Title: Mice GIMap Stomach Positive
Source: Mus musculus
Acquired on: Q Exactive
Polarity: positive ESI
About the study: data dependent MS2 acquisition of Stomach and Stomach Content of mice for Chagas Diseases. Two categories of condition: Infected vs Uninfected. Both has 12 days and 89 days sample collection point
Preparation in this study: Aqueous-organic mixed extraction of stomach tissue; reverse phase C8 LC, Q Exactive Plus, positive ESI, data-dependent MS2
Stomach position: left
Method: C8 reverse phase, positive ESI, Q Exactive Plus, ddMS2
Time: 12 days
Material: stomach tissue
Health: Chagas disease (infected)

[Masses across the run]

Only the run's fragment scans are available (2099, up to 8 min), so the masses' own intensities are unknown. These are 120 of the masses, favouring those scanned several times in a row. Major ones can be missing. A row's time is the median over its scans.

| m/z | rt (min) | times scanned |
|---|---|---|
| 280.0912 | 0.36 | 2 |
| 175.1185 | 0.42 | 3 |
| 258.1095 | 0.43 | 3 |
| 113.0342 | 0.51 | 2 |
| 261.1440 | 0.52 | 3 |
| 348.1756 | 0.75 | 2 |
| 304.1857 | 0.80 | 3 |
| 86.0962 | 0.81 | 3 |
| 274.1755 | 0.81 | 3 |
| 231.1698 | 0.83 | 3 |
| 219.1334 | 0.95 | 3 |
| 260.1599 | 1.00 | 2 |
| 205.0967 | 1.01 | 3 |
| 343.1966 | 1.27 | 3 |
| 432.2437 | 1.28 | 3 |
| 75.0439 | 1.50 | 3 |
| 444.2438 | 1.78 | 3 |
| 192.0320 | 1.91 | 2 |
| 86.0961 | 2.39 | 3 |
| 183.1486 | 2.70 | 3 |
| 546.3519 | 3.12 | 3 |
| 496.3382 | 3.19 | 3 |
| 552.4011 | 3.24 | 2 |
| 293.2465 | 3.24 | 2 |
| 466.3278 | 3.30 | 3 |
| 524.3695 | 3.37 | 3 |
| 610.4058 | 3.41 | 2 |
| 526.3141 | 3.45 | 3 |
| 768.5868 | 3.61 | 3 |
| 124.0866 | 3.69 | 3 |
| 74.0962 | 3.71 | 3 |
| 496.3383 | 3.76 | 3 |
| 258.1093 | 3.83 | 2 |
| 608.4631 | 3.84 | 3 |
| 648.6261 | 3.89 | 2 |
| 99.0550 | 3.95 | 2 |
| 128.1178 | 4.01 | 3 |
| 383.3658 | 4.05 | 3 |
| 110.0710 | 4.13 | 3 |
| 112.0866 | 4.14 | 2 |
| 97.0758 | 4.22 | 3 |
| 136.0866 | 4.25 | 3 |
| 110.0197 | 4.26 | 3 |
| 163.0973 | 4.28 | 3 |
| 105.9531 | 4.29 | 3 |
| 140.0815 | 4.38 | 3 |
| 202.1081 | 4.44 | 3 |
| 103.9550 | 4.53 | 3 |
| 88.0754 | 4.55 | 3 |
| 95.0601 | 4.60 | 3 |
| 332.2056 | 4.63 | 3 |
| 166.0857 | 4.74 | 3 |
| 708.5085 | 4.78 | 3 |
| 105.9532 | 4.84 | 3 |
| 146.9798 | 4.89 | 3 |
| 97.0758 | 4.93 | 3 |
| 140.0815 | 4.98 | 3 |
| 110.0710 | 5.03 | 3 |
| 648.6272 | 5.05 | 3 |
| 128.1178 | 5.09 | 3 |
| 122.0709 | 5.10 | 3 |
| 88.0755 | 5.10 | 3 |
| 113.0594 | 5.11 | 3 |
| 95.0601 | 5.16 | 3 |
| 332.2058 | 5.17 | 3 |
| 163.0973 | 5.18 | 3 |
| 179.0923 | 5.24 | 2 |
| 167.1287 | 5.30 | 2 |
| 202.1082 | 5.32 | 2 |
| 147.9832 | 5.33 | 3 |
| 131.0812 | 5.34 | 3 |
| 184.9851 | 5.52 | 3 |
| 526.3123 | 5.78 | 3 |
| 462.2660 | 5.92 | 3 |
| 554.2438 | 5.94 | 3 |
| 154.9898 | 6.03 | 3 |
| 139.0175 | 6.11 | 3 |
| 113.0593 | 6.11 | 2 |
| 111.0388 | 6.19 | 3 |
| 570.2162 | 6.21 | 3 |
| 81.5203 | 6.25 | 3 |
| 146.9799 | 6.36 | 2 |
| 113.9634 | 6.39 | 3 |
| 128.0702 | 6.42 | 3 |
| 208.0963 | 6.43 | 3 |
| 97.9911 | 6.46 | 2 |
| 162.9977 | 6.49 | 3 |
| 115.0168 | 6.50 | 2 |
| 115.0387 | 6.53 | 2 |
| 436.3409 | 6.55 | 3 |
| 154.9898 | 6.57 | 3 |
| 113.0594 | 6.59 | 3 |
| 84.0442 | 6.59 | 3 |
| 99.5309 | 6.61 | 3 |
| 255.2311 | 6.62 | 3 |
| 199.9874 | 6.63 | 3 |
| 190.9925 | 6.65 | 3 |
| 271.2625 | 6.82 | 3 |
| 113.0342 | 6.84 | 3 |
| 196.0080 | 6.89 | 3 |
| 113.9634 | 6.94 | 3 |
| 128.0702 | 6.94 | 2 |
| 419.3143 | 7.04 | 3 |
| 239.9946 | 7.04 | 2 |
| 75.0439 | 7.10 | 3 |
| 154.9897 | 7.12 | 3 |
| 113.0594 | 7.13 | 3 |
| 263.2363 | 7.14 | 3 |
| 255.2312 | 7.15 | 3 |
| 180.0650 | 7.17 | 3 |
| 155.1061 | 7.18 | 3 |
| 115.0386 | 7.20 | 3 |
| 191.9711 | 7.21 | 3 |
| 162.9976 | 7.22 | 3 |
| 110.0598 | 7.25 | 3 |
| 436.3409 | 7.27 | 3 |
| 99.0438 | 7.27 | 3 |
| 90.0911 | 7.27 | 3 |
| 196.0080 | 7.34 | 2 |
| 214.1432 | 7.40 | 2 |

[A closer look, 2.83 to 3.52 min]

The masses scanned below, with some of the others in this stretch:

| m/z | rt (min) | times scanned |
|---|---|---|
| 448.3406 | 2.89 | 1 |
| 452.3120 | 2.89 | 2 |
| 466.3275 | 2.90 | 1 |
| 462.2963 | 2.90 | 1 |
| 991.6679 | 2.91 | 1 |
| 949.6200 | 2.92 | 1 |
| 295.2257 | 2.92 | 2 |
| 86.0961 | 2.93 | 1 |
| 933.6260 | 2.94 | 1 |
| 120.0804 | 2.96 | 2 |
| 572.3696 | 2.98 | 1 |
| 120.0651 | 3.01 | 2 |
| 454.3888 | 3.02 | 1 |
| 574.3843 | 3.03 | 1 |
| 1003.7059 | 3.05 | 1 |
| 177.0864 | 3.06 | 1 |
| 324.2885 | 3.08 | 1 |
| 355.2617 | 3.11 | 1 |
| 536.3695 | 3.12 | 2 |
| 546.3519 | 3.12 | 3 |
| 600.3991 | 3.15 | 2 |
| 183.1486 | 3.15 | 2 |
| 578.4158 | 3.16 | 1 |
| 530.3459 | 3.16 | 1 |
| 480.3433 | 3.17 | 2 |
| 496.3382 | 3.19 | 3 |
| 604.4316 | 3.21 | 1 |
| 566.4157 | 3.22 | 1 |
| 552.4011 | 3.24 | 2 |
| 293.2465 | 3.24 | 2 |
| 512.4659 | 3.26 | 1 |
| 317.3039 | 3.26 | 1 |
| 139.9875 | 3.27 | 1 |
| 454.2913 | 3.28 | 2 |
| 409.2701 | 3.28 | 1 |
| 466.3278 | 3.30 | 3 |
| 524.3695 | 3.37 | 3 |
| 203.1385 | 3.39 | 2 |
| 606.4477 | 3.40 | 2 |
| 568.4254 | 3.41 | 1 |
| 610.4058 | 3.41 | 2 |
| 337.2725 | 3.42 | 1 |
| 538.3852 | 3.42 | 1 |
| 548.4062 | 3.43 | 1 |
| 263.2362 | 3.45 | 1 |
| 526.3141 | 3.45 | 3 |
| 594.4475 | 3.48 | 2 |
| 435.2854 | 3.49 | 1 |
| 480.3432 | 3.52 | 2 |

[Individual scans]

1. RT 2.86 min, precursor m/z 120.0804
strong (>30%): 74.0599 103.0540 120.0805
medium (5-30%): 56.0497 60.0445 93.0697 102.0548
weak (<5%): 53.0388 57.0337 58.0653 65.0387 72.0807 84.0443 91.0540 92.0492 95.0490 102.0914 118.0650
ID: The ion is C8H10N+. May be an in-source fragment.
Annotated peaks: 56.0497 C3H6N+ (loss of C5H4); 91.0540 C7H7+ (loss of CH3N); 93.0697 C7H9+ (loss of HCN); 103.0540 C8H7+ (loss of NH3); 120.0805 C8H10N+ precursor

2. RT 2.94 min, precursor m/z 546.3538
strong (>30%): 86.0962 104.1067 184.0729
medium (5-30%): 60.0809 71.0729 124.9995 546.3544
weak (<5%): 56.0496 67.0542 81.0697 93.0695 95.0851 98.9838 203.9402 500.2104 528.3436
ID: lysophosphatidylcholine; LPC 20:3; C28H52NO7P; [M+H]+. The chain is known only by its carbons and double bonds.
Annotated peaks: 60.0809 C3H10N+; 86.0962 C5H12N+; 104.1067 C5H14NO+; 124.9995 C2H6O4P+; 184.0729 C5H15NO4P+; 528.3436 C28H51NO6P+ (loss of H2O); 546.3544 C28H53NO7P+ precursor

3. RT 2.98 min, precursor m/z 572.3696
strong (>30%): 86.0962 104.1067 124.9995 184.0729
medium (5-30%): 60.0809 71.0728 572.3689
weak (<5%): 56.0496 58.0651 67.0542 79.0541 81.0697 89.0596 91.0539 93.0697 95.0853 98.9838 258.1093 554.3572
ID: The ion is C28H56NNaO7P+. Class: Glycerophospholipids. This ion alone may not settle the call.
Annotated peaks: 60.0809 C3H10N+; 86.0962 C5H12N+; 104.1067 C5H14NO+; 554.3572 C28H54NNaO6P+ (loss of H2O); 572.3689 C28H56NNaO7P+ precursor

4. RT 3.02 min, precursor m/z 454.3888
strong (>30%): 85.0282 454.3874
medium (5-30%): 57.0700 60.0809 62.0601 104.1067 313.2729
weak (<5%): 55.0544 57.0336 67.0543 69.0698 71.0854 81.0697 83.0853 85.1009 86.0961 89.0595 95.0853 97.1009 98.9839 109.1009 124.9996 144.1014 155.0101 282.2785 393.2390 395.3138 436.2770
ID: Level 3: CAR 20:1 | C27H51NO4 | [M+H]+. The chain is known only by its carbons and double bonds.
Annotated peaks: 57.0336 C3H5O+; 57.0700 C4H9+; 60.0809 C3H10N+; 62.0601 C2H8NO+; 71.0854 C5H11+; 85.0282 C4H5O2+; 104.1067 C5H14NO+; 313.2729 C19H37O3+; 454.3874 C27H52NO4+ precursor

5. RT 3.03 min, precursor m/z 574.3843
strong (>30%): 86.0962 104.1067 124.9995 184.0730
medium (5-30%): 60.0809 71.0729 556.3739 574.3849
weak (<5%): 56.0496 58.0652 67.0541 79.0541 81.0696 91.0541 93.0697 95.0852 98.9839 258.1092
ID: Fragments are those of a lysophosphatidylcholine. Mass fits LPC 22:3, C30H56NO7P, as [M+H]+.
Annotated peaks: 60.0809 C3H10N+; 86.0962 C5H12N+; 98.9839 H4O4P+; 104.1067 C5H14NO+; 124.9995 C2H6O4P+; 184.0730 C5H15NO4P+; 556.3739 C30H55NO6P+ (loss of H2O); 574.3849 C30H57NO7P+ precursor

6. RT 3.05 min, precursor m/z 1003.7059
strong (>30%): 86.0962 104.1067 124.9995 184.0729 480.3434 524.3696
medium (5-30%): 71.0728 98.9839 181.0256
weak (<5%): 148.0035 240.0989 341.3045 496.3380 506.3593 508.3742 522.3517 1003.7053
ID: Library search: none. Formula: undetermined. Small ions: 104.1067 C5H14NO+, 86.0962 C5H12N+. Often a marker: 104.1067 (choline); isomers are possible.

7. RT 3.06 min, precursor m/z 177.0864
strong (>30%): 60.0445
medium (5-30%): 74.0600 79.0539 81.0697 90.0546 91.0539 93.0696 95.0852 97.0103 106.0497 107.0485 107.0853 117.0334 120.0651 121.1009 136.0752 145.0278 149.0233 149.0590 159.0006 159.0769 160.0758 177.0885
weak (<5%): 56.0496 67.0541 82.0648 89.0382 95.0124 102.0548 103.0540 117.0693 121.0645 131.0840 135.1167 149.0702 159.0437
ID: Ion C6H13N2O4+, likely [M+H]+ of C6H12N2O4; structure open.

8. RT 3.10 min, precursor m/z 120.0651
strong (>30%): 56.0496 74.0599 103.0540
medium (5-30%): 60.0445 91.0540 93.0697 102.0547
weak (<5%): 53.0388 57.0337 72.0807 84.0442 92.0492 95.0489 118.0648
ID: Ion C4H10NO3+, likely [M+H]+ of C4H9NO3; structure open. Class: Carboxylic acids and derivatives.
Ranked candidates for C4H9NO3 [M+H]+: threonine, CC(O)C(N)C(=O)O, p=47%; O=C(O)CNCCO, p=7%; something else, p=46%
Annotated peaks: 56.0496 C3H6N+ (loss of CH2O2 + H2O); 60.0445 C2H6NO+ (loss of C2H4O2); 74.0599 C3H8NO+ (loss of CH2O2); 102.0547 C4H8NO2+ (loss of H2O)

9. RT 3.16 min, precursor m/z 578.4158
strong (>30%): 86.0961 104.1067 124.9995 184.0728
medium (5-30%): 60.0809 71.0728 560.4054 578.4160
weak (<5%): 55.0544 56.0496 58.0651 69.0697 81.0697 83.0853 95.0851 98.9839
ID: Lipid: LPC 22:1 (C30H60NO7P, [M+H]+).
Annotated peaks: 60.0809 C3H10N+; 86.0961 C5H12N+; 98.9839 H4O4P+; 104.1067 C5H14NO+; 124.9995 C2H6O4P+; 184.0728 C5H15NO4P+; 560.4054 C30H59NO6P+ (loss of H2O); 578.4160 C30H61NO7P+ precursor

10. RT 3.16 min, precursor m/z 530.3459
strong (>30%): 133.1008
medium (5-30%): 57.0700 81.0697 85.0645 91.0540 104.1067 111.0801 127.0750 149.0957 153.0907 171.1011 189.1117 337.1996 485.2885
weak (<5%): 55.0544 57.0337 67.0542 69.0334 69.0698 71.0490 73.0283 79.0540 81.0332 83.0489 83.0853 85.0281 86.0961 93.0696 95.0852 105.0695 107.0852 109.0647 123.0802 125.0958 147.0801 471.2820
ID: The ion is C31H48NO6+. Class: Benzene and substituted derivatives.
Annotated peaks: 57.0700 C4H9+; 69.0698 C5H9+; 79.0540 C6H7+; 81.0697 C6H9+; 85.0645 C5H9O+; 91.0540 C7H7+; 111.0801 C7H11O+; 127.0750 C7H11O2+; 133.1008 C10H13+; 149.0957 C10H13O+; 153.0907 C9H13O2+; 171.1011 C9H15O3+; 189.1117 C9H17O4+; 337.1996 C19H29O5+; 485.2885 C29H41O6+ (loss of C2H7N)

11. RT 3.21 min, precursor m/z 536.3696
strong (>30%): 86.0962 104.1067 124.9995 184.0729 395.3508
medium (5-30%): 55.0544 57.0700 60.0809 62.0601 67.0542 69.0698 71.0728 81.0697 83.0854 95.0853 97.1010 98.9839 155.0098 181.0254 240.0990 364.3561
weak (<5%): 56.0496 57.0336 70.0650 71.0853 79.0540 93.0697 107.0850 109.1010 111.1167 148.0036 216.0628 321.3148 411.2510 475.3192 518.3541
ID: The ion is C27H55NO7P+. Class: Glycerophospholipids.
Annotated peaks: 55.0544 C4H7+; 57.0700 C4H9+; 60.0809 C3H10N+; 62.0601 C2H8NO+; 67.0542 C5H7+; 69.0698 C5H9+; 81.0697 C6H9+; 83.0854 C6H11+; 86.0962 C5H12N+; 95.0853 C7H11+; 97.1010 C7H13+; 98.9839 H4O4P+; 104.1067 C5H14NO+; 124.9995 C2H6O4P+; 155.0098 C3H8O5P+; 181.0254 C5H10O5P+; 184.0729 C5H15NO4P+; 240.0990 C8H19NO5P+; 364.3561 C24H46NO+; 395.3508 C25H47O3+

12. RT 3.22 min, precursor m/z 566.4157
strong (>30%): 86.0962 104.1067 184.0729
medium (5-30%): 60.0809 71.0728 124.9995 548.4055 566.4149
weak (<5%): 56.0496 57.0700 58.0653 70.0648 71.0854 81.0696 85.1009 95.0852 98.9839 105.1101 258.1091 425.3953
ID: [M+H]+ of LPC 21:0, C29H60NO7P (rule-based lipid annotation).
Annotated peaks: 60.0809 C3H10N+; 86.0962 C5H12N+; 98.9839 H4O4P+; 104.1067 C5H14NO+; 124.9995 C2H6O4P+; 184.0729 C5H15NO4P+; 548.4055 C29H59NO6P+ (loss of H2O); 566.4149 C29H61NO7P+ precursor

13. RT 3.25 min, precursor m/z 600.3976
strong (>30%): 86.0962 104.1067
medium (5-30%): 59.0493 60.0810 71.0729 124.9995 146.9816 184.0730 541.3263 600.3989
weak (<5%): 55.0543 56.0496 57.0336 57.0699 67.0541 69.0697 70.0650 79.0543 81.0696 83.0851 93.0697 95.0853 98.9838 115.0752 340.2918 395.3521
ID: Appears at about the same time as scan 9, and the two masses fit one molecule, C30H60NO7P, as [M+H]+ there and [M+Na]+ here. [M+Na]+ of LPC 22:1, C30H60NO7P.
Annotated peaks: 59.0493 C3H7O+; 60.0810 C3H10N+; 86.0962 C5H12N+; 104.1067 C5H14NO+; 146.9816 C2H5NaO4P+; 541.3263 C27H51NaO7P+ (loss of C3H9N); 600.3989 C30H60NNaO7P+ precursor

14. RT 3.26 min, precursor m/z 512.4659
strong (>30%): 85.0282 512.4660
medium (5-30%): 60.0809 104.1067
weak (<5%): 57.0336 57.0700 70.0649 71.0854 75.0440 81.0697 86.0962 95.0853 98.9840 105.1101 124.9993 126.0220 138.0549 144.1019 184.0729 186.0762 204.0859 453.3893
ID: The ion is C31H62NO4+. Class: Fatty Acyls.
Annotated peaks: 60.0809 C3H10N+; 85.0282 C4H5O2+; 86.0962 C5H12N+; 104.1067 C5H14NO+; 512.4660 C31H62NO4+ precursor

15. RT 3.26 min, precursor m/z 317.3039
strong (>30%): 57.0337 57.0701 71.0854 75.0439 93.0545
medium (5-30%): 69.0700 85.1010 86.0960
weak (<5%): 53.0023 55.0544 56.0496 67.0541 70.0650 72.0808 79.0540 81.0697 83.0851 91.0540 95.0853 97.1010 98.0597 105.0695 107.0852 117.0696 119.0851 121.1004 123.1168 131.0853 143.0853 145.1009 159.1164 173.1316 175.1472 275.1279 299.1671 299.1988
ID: [M+H]+ of C19H40O3. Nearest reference: MG O-16:0; the fit is partial. Branching and the place of the chain on the backbone are not determined. Belongs to ether monoacylglycerol.
Annotated peaks: 57.0337 C3H5O+; 57.0701 C4H9+; 69.0700 C5H9+; 71.0854 C5H11+; 75.0439 C3H7O2+; 85.1010 C6H13+; 93.0545 C3H9O3+; 97.1010 C7H13+

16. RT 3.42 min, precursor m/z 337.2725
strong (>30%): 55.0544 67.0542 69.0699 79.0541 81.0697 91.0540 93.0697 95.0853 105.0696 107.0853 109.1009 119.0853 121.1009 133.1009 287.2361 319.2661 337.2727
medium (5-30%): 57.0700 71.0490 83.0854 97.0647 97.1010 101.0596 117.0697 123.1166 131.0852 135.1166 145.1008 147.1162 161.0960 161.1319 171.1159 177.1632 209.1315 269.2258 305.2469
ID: Tentatively the lipid MG 18:2 (C21H38O4, [M+H-H2O]+).
Annotated peaks: 55.0544 C4H7+; 57.0700 C4H9+; 67.0542 C5H7+; 69.0699 C5H9+; 71.0490 C4H7O+; 79.0541 C6H7+; 81.0697 C6H9+; 83.0854 C6H11+; 91.0540 C7H7+; 93.0697 C7H9+; 95.0853 C7H11+; 97.0647 C6H9O+; 97.1010 C7H13+; 101.0596 C5H9O2+; 105.0696 C8H9+; 107.0853 C8H11+; 109.1009 C8H13+; 117.0697 C9H9+; 119.0853 C9H11+; 121.1009 C9H13+; 123.1166 C9H15+; 131.0852 C10H11+; 133.1009 C10H13+; 135.1166 C10H15+; 145.1008 C11H13+; 147.1162 C11H15+; 161.0960 C11H13O+; 161.1319 C12H17+; 171.1159 C13H15+; 177.1632 C13H21+; 269.2258 C20H29+; 287.2361 C20H31O+; 305.2469 C20H33O2+ (loss of CH4O); 337.2727 C21H37O3+ precursor

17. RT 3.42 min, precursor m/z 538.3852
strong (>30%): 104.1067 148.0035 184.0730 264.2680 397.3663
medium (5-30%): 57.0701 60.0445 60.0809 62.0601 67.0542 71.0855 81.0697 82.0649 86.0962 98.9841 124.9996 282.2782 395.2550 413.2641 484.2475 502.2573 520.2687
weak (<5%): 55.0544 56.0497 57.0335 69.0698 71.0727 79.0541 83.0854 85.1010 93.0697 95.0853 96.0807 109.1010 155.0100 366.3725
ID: The ion is C27H57NO7P+. Class: Glycerophospholipids.
Annotated peaks: 57.0701 C4H9+; 60.0445 C2H6NO+; 60.0809 C3H10N+; 62.0601 C2H8NO+; 67.0542 C5H7+; 71.0855 C5H11+; 81.0697 C6H9+; 82.0649 C5H8N+; 86.0962 C5H12N+; 95.0853 C7H11+; 98.9841 H4O4P+; 104.1067 C5H14NO+; 124.9996 C2H6O4P+; 184.0730 C5H15NO4P+; 264.2680 C18H34N+; 282.2782 C18H36NO+; 366.3725 C24H48NO+; 395.2550 C19H40O6P+; 397.3663 C25H49O3+; 413.2641 C19H42O7P+

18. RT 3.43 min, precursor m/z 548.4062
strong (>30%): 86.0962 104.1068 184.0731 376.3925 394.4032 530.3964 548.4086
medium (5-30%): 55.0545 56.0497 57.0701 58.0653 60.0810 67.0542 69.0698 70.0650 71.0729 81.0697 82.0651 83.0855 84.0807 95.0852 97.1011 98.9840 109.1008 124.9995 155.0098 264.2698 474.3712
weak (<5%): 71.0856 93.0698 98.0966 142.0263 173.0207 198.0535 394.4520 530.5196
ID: Ion C29H59NO6P+, likely [M+H]+ of C29H58NO6P; structure open. Class: Glycerophospholipids.
Annotated peaks: 55.0545 C4H7+; 56.0497 C3H6N+; 57.0701 C4H9+; 58.0653 C3H8N+; 60.0810 C3H10N+; 67.0542 C5H7+; 69.0698 C5H9+; 70.0650 C4H8N+; 81.0697 C6H9+; 82.0651 C5H8N+; 83.0855 C6H11+; 84.0807 C5H10N+; 86.0962 C5H12N+; 95.0852 C7H11+; 97.1011 C7H13+; 98.9840 H4O4P+; 104.1068 C5H14NO+; 109.1008 C8H13+; 124.9995 C2H6O4P+; 155.0098 C3H8O5P+; 184.0731 C5H15NO4P+; 376.3925 C26H50N+; 394.4032 C26H52NO+; 474.3712 C26H53NO4P+ (loss of C3H6O2); 530.3964 C29H57NO5P+ (loss of H2O); 548.4086 C29H59NO6P+ precursor

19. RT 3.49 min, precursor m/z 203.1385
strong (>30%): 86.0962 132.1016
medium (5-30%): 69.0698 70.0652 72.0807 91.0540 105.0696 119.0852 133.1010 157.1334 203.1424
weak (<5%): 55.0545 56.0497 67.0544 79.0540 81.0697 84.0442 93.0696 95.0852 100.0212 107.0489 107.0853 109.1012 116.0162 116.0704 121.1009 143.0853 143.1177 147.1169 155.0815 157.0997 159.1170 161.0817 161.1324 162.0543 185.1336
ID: Ion C9H19N2O3+, likely [M+H]+ of C9H18N2O3; structure open. Class: Carboxylic acids and derivatives.
Annotated peaks: 55.0545 C4H7+; 69.0698 C5H9+; 70.0652 C4H8N+; 72.0807 C4H10N+; 86.0962 C5H12N+; 91.0540 C7H7+; 105.0696 C8H9+; 132.1016 C6H14NO2+ (loss of C3H5NO); 157.1334 C8H17N2O+ (loss of CH2O2)

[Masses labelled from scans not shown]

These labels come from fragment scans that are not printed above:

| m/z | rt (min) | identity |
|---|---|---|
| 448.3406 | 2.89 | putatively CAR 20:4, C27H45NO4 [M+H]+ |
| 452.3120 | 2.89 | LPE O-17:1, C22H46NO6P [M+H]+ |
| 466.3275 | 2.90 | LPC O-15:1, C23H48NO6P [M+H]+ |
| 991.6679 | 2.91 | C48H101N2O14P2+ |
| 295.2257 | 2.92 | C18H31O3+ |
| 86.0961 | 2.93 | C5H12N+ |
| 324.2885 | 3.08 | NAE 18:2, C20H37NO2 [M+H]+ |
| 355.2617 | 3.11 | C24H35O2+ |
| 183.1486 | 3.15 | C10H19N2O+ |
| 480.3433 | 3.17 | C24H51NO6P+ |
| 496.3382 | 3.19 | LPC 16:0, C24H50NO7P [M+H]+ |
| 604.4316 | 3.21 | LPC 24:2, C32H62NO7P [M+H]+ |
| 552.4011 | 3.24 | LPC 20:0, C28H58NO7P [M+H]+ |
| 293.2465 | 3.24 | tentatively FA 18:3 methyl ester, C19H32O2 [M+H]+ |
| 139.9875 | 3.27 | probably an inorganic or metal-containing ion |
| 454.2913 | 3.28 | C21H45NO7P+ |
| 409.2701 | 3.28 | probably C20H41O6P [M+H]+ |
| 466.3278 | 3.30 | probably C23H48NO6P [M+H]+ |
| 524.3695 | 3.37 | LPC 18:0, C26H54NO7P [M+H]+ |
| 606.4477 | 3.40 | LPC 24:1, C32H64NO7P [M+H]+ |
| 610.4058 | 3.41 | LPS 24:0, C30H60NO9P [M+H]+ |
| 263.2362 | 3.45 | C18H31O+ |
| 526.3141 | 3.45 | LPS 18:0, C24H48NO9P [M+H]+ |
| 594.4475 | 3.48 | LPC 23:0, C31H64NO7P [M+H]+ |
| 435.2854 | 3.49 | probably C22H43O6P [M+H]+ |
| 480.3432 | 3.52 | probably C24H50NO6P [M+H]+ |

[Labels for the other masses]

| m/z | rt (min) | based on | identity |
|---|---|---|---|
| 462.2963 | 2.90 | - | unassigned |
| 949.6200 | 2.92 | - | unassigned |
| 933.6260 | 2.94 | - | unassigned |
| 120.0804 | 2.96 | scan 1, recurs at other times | C8H10N+ (perhaps background, or a peak's tail) |
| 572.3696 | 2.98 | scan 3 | probably C28H56NNaO7P+ |
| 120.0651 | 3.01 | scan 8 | probably C4H9NO3 [M+H]+ |
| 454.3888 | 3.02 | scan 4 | CAR 20:1, C27H51NO4 [M+H]+ |
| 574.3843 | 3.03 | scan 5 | LPC 22:3, C30H56NO7P [M+H]+ |
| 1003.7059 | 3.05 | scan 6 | unassigned |
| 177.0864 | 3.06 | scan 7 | probably C6H12N2O4 [M+H]+ |
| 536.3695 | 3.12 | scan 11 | C27H55NO7P+ |
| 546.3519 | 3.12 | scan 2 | LPC 20:3, C28H52NO7P [M+H]+ |
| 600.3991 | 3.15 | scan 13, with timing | probably [M+Na]+ of the molecule that gives 578.4158 (LPC 22:1) |
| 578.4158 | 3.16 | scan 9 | LPC 22:1, C30H60NO7P [M+H]+ |
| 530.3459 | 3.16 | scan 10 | C31H48NO6+ |
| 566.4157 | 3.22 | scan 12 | LPC 21:0, C29H60NO7P [M+H]+ |
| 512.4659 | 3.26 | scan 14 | C31H62NO4+ |
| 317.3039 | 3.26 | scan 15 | tentatively MG O-16:0 or an isomer, C19H40O3 [M+H]+ |
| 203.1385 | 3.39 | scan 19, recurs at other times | probably C9H18N2O3 [M+H]+ (perhaps background, or a peak's tail) |
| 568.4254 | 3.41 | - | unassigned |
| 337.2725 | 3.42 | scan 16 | tentatively MG 18:2, C21H38O4 [M+H-H2O]+ |
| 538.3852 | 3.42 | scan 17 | C27H57NO7P+ |
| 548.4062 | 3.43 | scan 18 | probably C29H58NO6P [M+H]+ |

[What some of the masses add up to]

- At 3.16 min, 2 masses probably come from one molecule, LPC 22:1 (C30H60NO7P): 578.4158 [M+H]+ and 600.3991 [M+Na]+.